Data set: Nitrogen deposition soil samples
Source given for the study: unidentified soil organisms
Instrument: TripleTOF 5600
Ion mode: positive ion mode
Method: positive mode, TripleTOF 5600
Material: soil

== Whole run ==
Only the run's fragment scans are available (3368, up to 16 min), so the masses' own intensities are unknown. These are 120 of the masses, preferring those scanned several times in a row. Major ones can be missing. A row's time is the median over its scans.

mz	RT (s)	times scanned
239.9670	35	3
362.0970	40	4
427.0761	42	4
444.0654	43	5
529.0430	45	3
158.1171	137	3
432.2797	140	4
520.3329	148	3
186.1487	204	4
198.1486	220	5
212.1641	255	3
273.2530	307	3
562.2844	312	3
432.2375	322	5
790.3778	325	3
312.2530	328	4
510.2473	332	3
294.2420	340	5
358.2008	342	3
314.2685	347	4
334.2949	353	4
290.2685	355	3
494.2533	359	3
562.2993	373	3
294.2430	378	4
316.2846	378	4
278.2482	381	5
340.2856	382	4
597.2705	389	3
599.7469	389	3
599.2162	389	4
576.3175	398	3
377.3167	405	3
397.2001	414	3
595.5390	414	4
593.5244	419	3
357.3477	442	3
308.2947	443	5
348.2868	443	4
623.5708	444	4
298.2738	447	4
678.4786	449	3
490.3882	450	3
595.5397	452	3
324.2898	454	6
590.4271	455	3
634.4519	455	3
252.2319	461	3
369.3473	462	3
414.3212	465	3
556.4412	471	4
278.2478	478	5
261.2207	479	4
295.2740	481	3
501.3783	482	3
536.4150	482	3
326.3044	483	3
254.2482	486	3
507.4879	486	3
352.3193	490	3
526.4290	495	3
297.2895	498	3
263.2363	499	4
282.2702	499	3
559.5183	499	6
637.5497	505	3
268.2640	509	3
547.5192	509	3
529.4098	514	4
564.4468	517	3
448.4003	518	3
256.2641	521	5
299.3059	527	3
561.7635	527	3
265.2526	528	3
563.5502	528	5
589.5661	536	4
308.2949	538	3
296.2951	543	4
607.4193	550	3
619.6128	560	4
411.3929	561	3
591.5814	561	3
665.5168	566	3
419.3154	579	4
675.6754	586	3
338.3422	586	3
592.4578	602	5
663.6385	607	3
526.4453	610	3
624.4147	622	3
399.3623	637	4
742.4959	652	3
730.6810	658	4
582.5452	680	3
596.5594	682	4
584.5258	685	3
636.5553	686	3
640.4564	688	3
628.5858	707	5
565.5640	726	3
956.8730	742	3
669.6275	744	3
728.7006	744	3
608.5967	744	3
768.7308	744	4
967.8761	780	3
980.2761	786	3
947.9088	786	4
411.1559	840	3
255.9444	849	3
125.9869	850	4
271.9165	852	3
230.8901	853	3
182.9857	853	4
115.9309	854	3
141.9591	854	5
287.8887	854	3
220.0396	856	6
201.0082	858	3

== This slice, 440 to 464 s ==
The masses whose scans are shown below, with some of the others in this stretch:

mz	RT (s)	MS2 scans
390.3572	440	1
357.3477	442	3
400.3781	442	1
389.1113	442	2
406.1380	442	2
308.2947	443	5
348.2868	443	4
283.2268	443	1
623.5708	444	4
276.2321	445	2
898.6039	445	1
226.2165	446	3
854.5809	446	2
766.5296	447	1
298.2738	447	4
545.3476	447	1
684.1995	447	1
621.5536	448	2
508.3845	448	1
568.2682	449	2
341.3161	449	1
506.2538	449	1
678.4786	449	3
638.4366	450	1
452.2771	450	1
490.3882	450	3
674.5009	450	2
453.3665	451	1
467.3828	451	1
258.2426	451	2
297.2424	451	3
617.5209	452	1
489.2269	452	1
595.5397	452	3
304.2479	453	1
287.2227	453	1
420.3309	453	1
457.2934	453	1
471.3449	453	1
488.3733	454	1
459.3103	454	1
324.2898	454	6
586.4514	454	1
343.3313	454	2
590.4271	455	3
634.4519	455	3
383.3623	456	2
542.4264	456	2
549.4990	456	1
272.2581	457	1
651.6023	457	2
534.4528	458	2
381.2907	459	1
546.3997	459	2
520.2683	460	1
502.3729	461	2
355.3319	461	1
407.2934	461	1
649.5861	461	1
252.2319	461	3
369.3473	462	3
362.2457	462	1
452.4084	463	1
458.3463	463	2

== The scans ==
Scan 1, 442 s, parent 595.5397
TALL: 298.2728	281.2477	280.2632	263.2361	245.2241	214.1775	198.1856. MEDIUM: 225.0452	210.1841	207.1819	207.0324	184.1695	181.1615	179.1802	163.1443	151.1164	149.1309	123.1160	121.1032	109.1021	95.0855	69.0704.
Composition C36H71N2O4+; not identified further. Confidence 0.99.
Assigned peaks: 69.0704: C5H9+; 95.0855: C7H11+; 109.1021: C8H13+; 123.1160: C9H15+; 163.1443: C7H19N2O2+; 179.1802: C13H23+; 184.1695: C11H22NO+; 198.1856: C12H24NO+; 210.1841: C13H24NO+; 245.2241: C13H29N2O2+; 263.2361: C18H31O+; 280.2632: C18H34NO+; 281.2477: C18H33O2+; 298.2728: C18H36NO2+

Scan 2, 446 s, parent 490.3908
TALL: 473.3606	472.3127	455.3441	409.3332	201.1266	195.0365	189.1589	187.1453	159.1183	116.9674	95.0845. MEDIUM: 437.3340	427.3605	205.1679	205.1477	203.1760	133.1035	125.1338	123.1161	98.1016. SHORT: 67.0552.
Composition C30H52NO4+; not identified further. Much of the strong signal is not assigned to this ion.

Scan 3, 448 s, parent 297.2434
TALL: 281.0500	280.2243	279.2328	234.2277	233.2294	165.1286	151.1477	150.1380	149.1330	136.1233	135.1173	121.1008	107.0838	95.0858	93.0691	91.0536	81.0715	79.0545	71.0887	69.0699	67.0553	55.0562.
Composition C18H33O3+; not identified further. Much of the strong signal is not assigned to this ion.

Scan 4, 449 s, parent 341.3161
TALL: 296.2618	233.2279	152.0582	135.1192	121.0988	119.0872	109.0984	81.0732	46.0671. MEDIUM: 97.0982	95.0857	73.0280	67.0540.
Best ion formula, uncertain: C20H41N2O2+. This scan alone may not settle the call.

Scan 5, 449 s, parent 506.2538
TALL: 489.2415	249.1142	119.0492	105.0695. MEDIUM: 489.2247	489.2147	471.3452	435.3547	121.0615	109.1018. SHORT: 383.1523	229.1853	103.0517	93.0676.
Ion C30H36NO6+, likely [M+NH4]+ of C30H32O6; structure open. Confidence 0.83.
Assigned peaks: 105.0695: C8H9+; 109.1018: C8H13+; 119.0492: C8H7O+; 249.1142: C14H17O4+; 489.2247: C30H33O6+
Possible structures for C30H32O6 [M+NH4]+ (probability): Cc1ccc(C2OCC(C3OC(c4ccc(C)cc4)OC4COC(c5ccc(C)cc5)OC43)O2)cc1 (10%); none of these (90%)

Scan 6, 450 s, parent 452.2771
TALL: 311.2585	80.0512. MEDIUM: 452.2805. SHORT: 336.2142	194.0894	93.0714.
Lipid: LPE 16:1 (C21H42NO7P, [M+H]+). Double-bond position and branching are not determined.
Assigned peaks: 311.2585: C19H35O3+; 452.2805: C21H43NO7P+ (precursor)

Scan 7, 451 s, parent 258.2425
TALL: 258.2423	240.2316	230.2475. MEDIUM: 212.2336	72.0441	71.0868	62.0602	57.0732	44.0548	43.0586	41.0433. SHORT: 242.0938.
Ion C15H32NO2+, likely [M+H]+ of C15H31NO2; structure open. Confidence 0.91.
Assigned peaks: 62.0602: C2H8NO+; 71.0868: C5H11+; 72.0441: C3H6NO+; 230.2475: C14H32NO+; 240.2316: C15H30NO+; 258.2423: C15H32NO2+ (precursor)
Possible structures for C15H31NO2 [M+H]+ (probability): CCCCCCCCCCCCN(C=O)CCO (in silico) (20%); none of these (80%)

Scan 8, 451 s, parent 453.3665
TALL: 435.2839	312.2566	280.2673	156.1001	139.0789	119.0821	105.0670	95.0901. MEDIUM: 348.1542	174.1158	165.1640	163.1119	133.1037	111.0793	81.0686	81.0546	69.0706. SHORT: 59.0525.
Fragments with one fitting formula: 165.1640 C12H21+, 69.0706 C5H9+. Formula: undetermined. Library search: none.

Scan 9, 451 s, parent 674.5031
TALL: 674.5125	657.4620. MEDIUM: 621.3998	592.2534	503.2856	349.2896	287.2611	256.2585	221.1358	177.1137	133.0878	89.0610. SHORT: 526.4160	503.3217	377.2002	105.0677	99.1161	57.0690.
Best ion formula, uncertain: C33H72NO12+.

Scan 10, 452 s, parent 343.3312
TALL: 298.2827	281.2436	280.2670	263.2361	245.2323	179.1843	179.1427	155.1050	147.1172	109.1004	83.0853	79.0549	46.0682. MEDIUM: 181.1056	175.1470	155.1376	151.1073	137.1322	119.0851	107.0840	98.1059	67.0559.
Fragments with one fitting formula: 83.0853 C6H11+, 79.0549 C6H7+. Formula: undetermined. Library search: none.

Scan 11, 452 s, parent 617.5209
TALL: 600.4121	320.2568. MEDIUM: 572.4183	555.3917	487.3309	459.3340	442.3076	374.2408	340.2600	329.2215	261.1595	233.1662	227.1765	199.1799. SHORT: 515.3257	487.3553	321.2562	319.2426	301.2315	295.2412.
Best ion formula, uncertain: C36H70N2NaO4+. Confidence 0.73.
Assigned peaks: 199.1799: C11H23N2O+; 233.1662: C14H21N2O+

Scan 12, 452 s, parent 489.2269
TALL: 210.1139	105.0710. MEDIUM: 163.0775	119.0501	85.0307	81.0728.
Elutes with scan 5, and together they fit one molecule, C30H32O6, as [M+NH4]+ there and [M+H]+ here. So this ion is probably C30H33O6+.
Assigned peaks: 105.0710: C8H9+; 119.0501: C8H7O+

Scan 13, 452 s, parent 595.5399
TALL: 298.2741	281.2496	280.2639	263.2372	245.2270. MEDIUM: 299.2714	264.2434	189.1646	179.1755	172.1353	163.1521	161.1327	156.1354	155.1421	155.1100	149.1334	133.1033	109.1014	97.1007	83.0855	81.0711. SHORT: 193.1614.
Composition C36H71N2O4+; not identified further. Confidence 0.99.
Assigned peaks: 81.0711: C6H9+; 83.0855: C6H11+; 97.1007: C7H13+; 109.1014: C8H13+; 149.1334: C11H17+; 155.1421: C10H19O+; 161.1327: C12H17+; 189.1646: C14H21+; 245.2270: C18H29+; 263.2372: C18H31O+; 280.2639: C18H34NO+; 281.2496: C18H33O2+; 298.2741: C18H36NO2+

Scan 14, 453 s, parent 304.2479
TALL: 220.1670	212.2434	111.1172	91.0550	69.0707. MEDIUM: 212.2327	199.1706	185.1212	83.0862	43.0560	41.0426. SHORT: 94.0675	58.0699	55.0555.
[M+NH4]+ of C16H30O4, probably 2,2,4-Trimethyl-1,3-pentadienol diisobutyrate, CC(C)C(=O)OCC(C)(C)C(OC(=O)C(C)C)C(C)C. Confidence 0.85.
Assigned peaks: 69.0707: C5H9+; 83.0862: C6H11+; 91.0550: C7H7+; 111.1172: C8H15+; 199.1706: C12H23O2+
Possible structures for C16H30O4 [M+NH4]+ (probability): 2,2,4-Trimethyl-1,3-pentadienol diisobutyrate, CC(C)C(=O)OCC(C)(C)C(OC(=O)C(C)C)C(C)C (85%); none of these (15%)

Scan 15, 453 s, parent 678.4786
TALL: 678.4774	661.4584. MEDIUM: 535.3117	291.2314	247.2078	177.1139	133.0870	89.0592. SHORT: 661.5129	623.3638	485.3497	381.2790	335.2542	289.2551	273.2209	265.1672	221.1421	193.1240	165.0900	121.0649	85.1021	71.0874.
Ion C35H68NO11+, likely [M+NH4]+ of C35H64O11; structure open. Confidence 0.96.
Assigned peaks: 85.1021: C6H13+; 89.0592: C4H9O2+; 121.0649: C8H9O+; 133.0870: C6H13O3+; 165.0900: C10H13O2+; 177.1139: C8H17O4+; 193.1240: C12H17O2+; 247.2078: C17H27O+; 289.2551: C20H33O+; 291.2314: C19H31O2+; 485.3497: C27H49O7+; 535.3117: C26H47O11+; 661.4584: C35H65O11+; 678.4774: C35H68NO11+ (precursor)
Possible structures for C35H64O11 [M+NH4]+ (probability): CCCCCCCCCc1ccc(OCCOCCOCCOCCOCCOCCOCCOCCOCCOCCO)cc1 (49%); CCCCCCCCCc1ccccc1OCCOCCOCCOCCOCCOCCOCCOCCOCCOCCO (9%); CCC(C)CCC(CC)c1ccc(OCCOCCOCCOCCOCCOCCOCCOCCOCCOCCO)cc1 (4%); CC(C)C(C)CC(C)(C)c1ccc(OCCOCCOCCOCCOCCOCCOCCOCCOCCOCCO)cc1 (4%); none of these (34%)

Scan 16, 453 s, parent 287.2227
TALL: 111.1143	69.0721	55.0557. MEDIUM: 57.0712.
Comes out with scan 14, and together they fit one molecule, C16H30O4, as [M+NH4]+ there and [M+H]+ here. So this ion is probably C16H31O4+.

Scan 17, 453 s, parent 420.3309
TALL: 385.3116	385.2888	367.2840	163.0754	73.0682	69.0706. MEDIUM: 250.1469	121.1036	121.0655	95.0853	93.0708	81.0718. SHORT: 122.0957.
[M+NH4]+ of C22H42O6; a weak lead is Span 40, CCCCCCCCCCCCCCCC(=O)OCC(O)C1OCC(O)C1O or something close to it. Confidence 0.65.
Assigned peaks: 69.0706: C5H9+; 93.0708: C7H9+; 95.0853: C7H11+; 121.0655: C8H9O+; 163.0754: C10H11O2+; 367.2840: C22H39O4+
Possible structures for C22H42O6 [M+NH4]+ (probability): Span 40, CCCCCCCCCCCCCCCC(=O)OCC(O)C1OCC(O)C1O (43%); none of these (57%)

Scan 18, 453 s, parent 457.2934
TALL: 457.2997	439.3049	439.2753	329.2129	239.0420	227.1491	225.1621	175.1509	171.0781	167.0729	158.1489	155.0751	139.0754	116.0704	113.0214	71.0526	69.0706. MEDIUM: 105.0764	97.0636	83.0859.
Fragments with one fitting formula: 116.0704 C5H10NO2+, 83.0859 C6H11+, 69.0706 C5H9+. Formula: undetermined. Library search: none.

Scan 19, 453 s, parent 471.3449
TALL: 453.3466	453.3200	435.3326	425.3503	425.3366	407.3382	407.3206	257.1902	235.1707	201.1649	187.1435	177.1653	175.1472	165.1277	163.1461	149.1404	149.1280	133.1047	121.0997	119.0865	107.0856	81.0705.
Composition C30H47O4+; not identified further. Much of the strong signal is not assigned to this ion.

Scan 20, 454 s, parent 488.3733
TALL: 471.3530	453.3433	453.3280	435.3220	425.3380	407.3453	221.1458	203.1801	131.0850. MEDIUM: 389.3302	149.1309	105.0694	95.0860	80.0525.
Composition C30H50NO4+; not identified further.

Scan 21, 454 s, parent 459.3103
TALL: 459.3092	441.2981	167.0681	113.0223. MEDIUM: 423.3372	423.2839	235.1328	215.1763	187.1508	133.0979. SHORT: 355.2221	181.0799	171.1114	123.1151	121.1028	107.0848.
Ion C28H43O5+, likely [M+H]+ of C28H42O5; structure open. This scan alone may not settle the call. Confidence 0.85.
Assigned peaks: 113.0223: C5H5O3+; 235.1328: C14H19O3+; 441.2981: C28H41O4+; 459.3092: C28H43O5+ (precursor)
Possible structures for C28H42O5 [M+H]+ (probability): C=C1CCC2C(C)(CC(O)C=C(C)C)C(O)CCC2(C)C1Cc1c(OC)oc(C)c(C)c1=O (19%); candelalide C, C=C1CCC2C3(C)CCC(C(C)(C)O)OC3CCC2(C)C1Cc1c(OC)oc(C)c(C)c1=O (14%); none of these (67%)

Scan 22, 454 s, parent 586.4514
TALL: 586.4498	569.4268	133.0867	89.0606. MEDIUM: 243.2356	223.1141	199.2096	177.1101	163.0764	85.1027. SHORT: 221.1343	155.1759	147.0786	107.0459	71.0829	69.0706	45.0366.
[M+NH4]+ of C29H60O10; a weak lead is CCCCCCCCCCCOCCOCCOCCOCCOCCOCCOCCOCCOCCO or something close to it. Confidence 0.66. Class: Organooxygen compounds.
Assigned peaks: 69.0706: C5H9+; 89.0606: C4H9O2+; 133.0867: C6H13O3+; 163.0764: C10H11O2+; 221.1343: C17H17+; 569.4268: C29H61O10+; 586.4498: C29H64NO10+ (precursor)

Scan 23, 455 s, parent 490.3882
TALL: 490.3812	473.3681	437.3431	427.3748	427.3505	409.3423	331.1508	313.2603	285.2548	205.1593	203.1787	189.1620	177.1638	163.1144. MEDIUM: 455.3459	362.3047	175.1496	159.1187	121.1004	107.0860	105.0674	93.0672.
Fragments with one fitting formula: 107.0860 C8H11+. Formula: undetermined. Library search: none.

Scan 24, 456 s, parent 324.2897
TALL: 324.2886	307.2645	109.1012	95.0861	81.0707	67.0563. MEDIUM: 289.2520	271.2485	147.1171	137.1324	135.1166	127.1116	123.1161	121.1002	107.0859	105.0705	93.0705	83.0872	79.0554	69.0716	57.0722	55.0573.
Composition C20H38NO2+; not identified further. Confidence 1.00.
Assigned peaks: 79.0554: C6H7+; 81.0707: C6H9+; 93.0705: C7H9+; 95.0861: C7H11+; 105.0705: C8H9+; 107.0859: C8H11+; 109.1012: C8H13+; 121.1002: C9H13+; 123.1161: C9H15+; 127.1116: C8H15O+; 135.1166: C10H15+; 137.1324: C10H17+; 147.1171: C11H15+; 289.2520: C20H33O+; 307.2645: C20H35O2+; 324.2886: C20H38NO2+ (precursor)

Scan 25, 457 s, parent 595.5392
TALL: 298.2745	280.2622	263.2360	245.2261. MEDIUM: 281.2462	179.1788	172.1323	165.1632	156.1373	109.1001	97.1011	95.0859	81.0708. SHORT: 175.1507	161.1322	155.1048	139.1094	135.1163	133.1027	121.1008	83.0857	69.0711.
Composition C36H71N2O4+; not identified further. Confidence 0.99.
Assigned peaks: 69.0711: C5H9+; 81.0708: C6H9+; 83.0857: C6H11+; 95.0859: C7H11+; 97.1011: C7H13+; 109.1001: C8H13+; 135.1163: C10H15+; 156.1373: C9H18NO+; 165.1632: C12H21+; 172.1323: C9H18NO2+; 179.1788: C13H23+; 245.2261: C18H29+; 263.2360: C18H31O+; 280.2622: C18H34NO+; 281.2462: C18H33O2+; 298.2745: C18H36NO2+

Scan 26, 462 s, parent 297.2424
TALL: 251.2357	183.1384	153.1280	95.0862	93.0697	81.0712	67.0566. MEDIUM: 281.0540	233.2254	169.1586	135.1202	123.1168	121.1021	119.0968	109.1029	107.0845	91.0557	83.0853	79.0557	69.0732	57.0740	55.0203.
Composition C18H33O3+; not identified further. Confidence 1.00.
Assigned peaks: 79.0557: C6H7+; 81.0712: C6H9+; 83.0853: C6H11+; 91.0557: C7H7+; 93.0697: C7H9+; 95.0862: C7H11+; 107.0845: C8H11+; 121.1021: C9H13+; 123.1168: C9H15+; 153.1280: C10H17O+; 169.1586: C11H21O+; 183.1384: C11H19O2+; 233.2254: C17H29+; 251.2357: C17H31O+

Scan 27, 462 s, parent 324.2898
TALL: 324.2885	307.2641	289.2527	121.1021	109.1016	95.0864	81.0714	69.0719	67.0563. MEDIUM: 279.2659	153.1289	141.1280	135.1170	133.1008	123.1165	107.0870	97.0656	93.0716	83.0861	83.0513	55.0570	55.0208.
Composition C20H38NO2+; not identified further. Confidence 1.00.
Assigned peaks: 81.0714: C6H9+; 83.0861: C6H11+; 95.0864: C7H11+; 97.0656: C6H9O+; 107.0870: C8H11+; 109.1016: C8H13+; 121.1021: C9H13+; 123.1165: C9H15+; 133.1008: C10H13+; 135.1170: C10H15+; 141.1280: C9H17O+; 153.1289: C10H17O+; 289.2527: C20H33O+; 307.2641: C20H35O2+; 324.2885: C20H38NO2+ (precursor)

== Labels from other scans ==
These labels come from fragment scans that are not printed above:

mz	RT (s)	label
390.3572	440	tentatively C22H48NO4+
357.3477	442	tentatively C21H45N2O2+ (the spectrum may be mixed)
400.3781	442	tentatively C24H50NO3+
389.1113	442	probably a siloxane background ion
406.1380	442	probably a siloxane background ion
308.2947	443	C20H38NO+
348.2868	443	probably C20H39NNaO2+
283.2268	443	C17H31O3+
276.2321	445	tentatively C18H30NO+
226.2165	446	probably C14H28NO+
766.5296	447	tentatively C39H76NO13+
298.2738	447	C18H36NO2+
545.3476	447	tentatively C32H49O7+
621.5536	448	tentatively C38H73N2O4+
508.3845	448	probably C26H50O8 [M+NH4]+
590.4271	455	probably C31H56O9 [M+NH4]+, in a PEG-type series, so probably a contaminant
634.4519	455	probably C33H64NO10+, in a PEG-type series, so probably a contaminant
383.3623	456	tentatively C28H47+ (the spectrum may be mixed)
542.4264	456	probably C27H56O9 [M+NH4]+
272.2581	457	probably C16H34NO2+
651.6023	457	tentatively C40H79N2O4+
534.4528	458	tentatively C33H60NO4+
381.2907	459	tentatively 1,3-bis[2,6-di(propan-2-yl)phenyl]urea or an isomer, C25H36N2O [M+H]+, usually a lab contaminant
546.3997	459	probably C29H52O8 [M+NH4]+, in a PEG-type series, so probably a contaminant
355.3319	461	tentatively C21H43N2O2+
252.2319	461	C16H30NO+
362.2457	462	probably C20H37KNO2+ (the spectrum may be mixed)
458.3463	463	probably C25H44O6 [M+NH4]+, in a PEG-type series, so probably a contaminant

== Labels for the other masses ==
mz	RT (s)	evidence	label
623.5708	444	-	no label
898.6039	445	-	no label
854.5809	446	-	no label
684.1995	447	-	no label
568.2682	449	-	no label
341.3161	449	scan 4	tentatively C20H41N2O2+
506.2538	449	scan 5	probably C30H32O6 [M+NH4]+
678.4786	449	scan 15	probably C35H64O11 [M+NH4]+, in a PEG-type series, so probably a contaminant
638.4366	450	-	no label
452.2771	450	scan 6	LPE 16:1, C21H42NO7P [M+H]+
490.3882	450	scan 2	probably C30H52NO4+ (the spectrum may be mixed)
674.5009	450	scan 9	tentatively C33H72NO12+
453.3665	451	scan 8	no label
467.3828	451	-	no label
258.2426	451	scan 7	probably C15H31NO2 [M+H]+
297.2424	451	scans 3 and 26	probably C18H33O3+ (the spectrum may be mixed)
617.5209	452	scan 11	tentatively C36H70N2NaO4+
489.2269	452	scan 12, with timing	probably [M+H]+ of the molecule that gives 506.2538 (C30H32O6)
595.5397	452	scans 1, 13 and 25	C36H71N2O4+
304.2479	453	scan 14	likely 2,2,4-Trimethyl-1,3-pentadienol diisobutyrate, C16H30O4 [M+NH4]+, usually a lab contaminant
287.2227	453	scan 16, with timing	probably [M+H]+ of the molecule that gives 304.2479 (C16H30O4), usually a lab contaminant
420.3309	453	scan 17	tentatively Span 40 or an isomer, C22H42O6 [M+NH4]+, usually a lab contaminant
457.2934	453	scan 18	no label
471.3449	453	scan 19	probably C30H47O4+ (the spectrum may be mixed)
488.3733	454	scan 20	probably C30H50NO4+
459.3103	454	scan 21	probably C28H42O5 [M+H]+
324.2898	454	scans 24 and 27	C20H38NO2+
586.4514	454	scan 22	tentatively CCCCCCCCCCCOCCOCCOCCOCCOCCOCCOCCOCCOCCO or an isomer, C29H60O10 [M+NH4]+, usually a lab contaminant
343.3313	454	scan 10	no label
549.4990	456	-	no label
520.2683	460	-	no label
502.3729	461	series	likely an ethoxylated polymer, one of a series 44.026 Da apart in neutral mass
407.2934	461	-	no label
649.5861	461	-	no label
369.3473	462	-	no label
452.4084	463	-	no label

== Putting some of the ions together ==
- At 449 s, 2 masses probably come from one molecule, C30H32O6: 506.2538 [M+NH4]+ and 489.2269 [M+H]+.
- At 453 s, 2 masses probably come from one molecule, likely 2,2,4-Trimethyl-1,3-pentadienol diisobutyrate (C16H30O4), usually a lab contaminant: 304.2479 [M+NH4]+ and 287.2227 [M+H]+.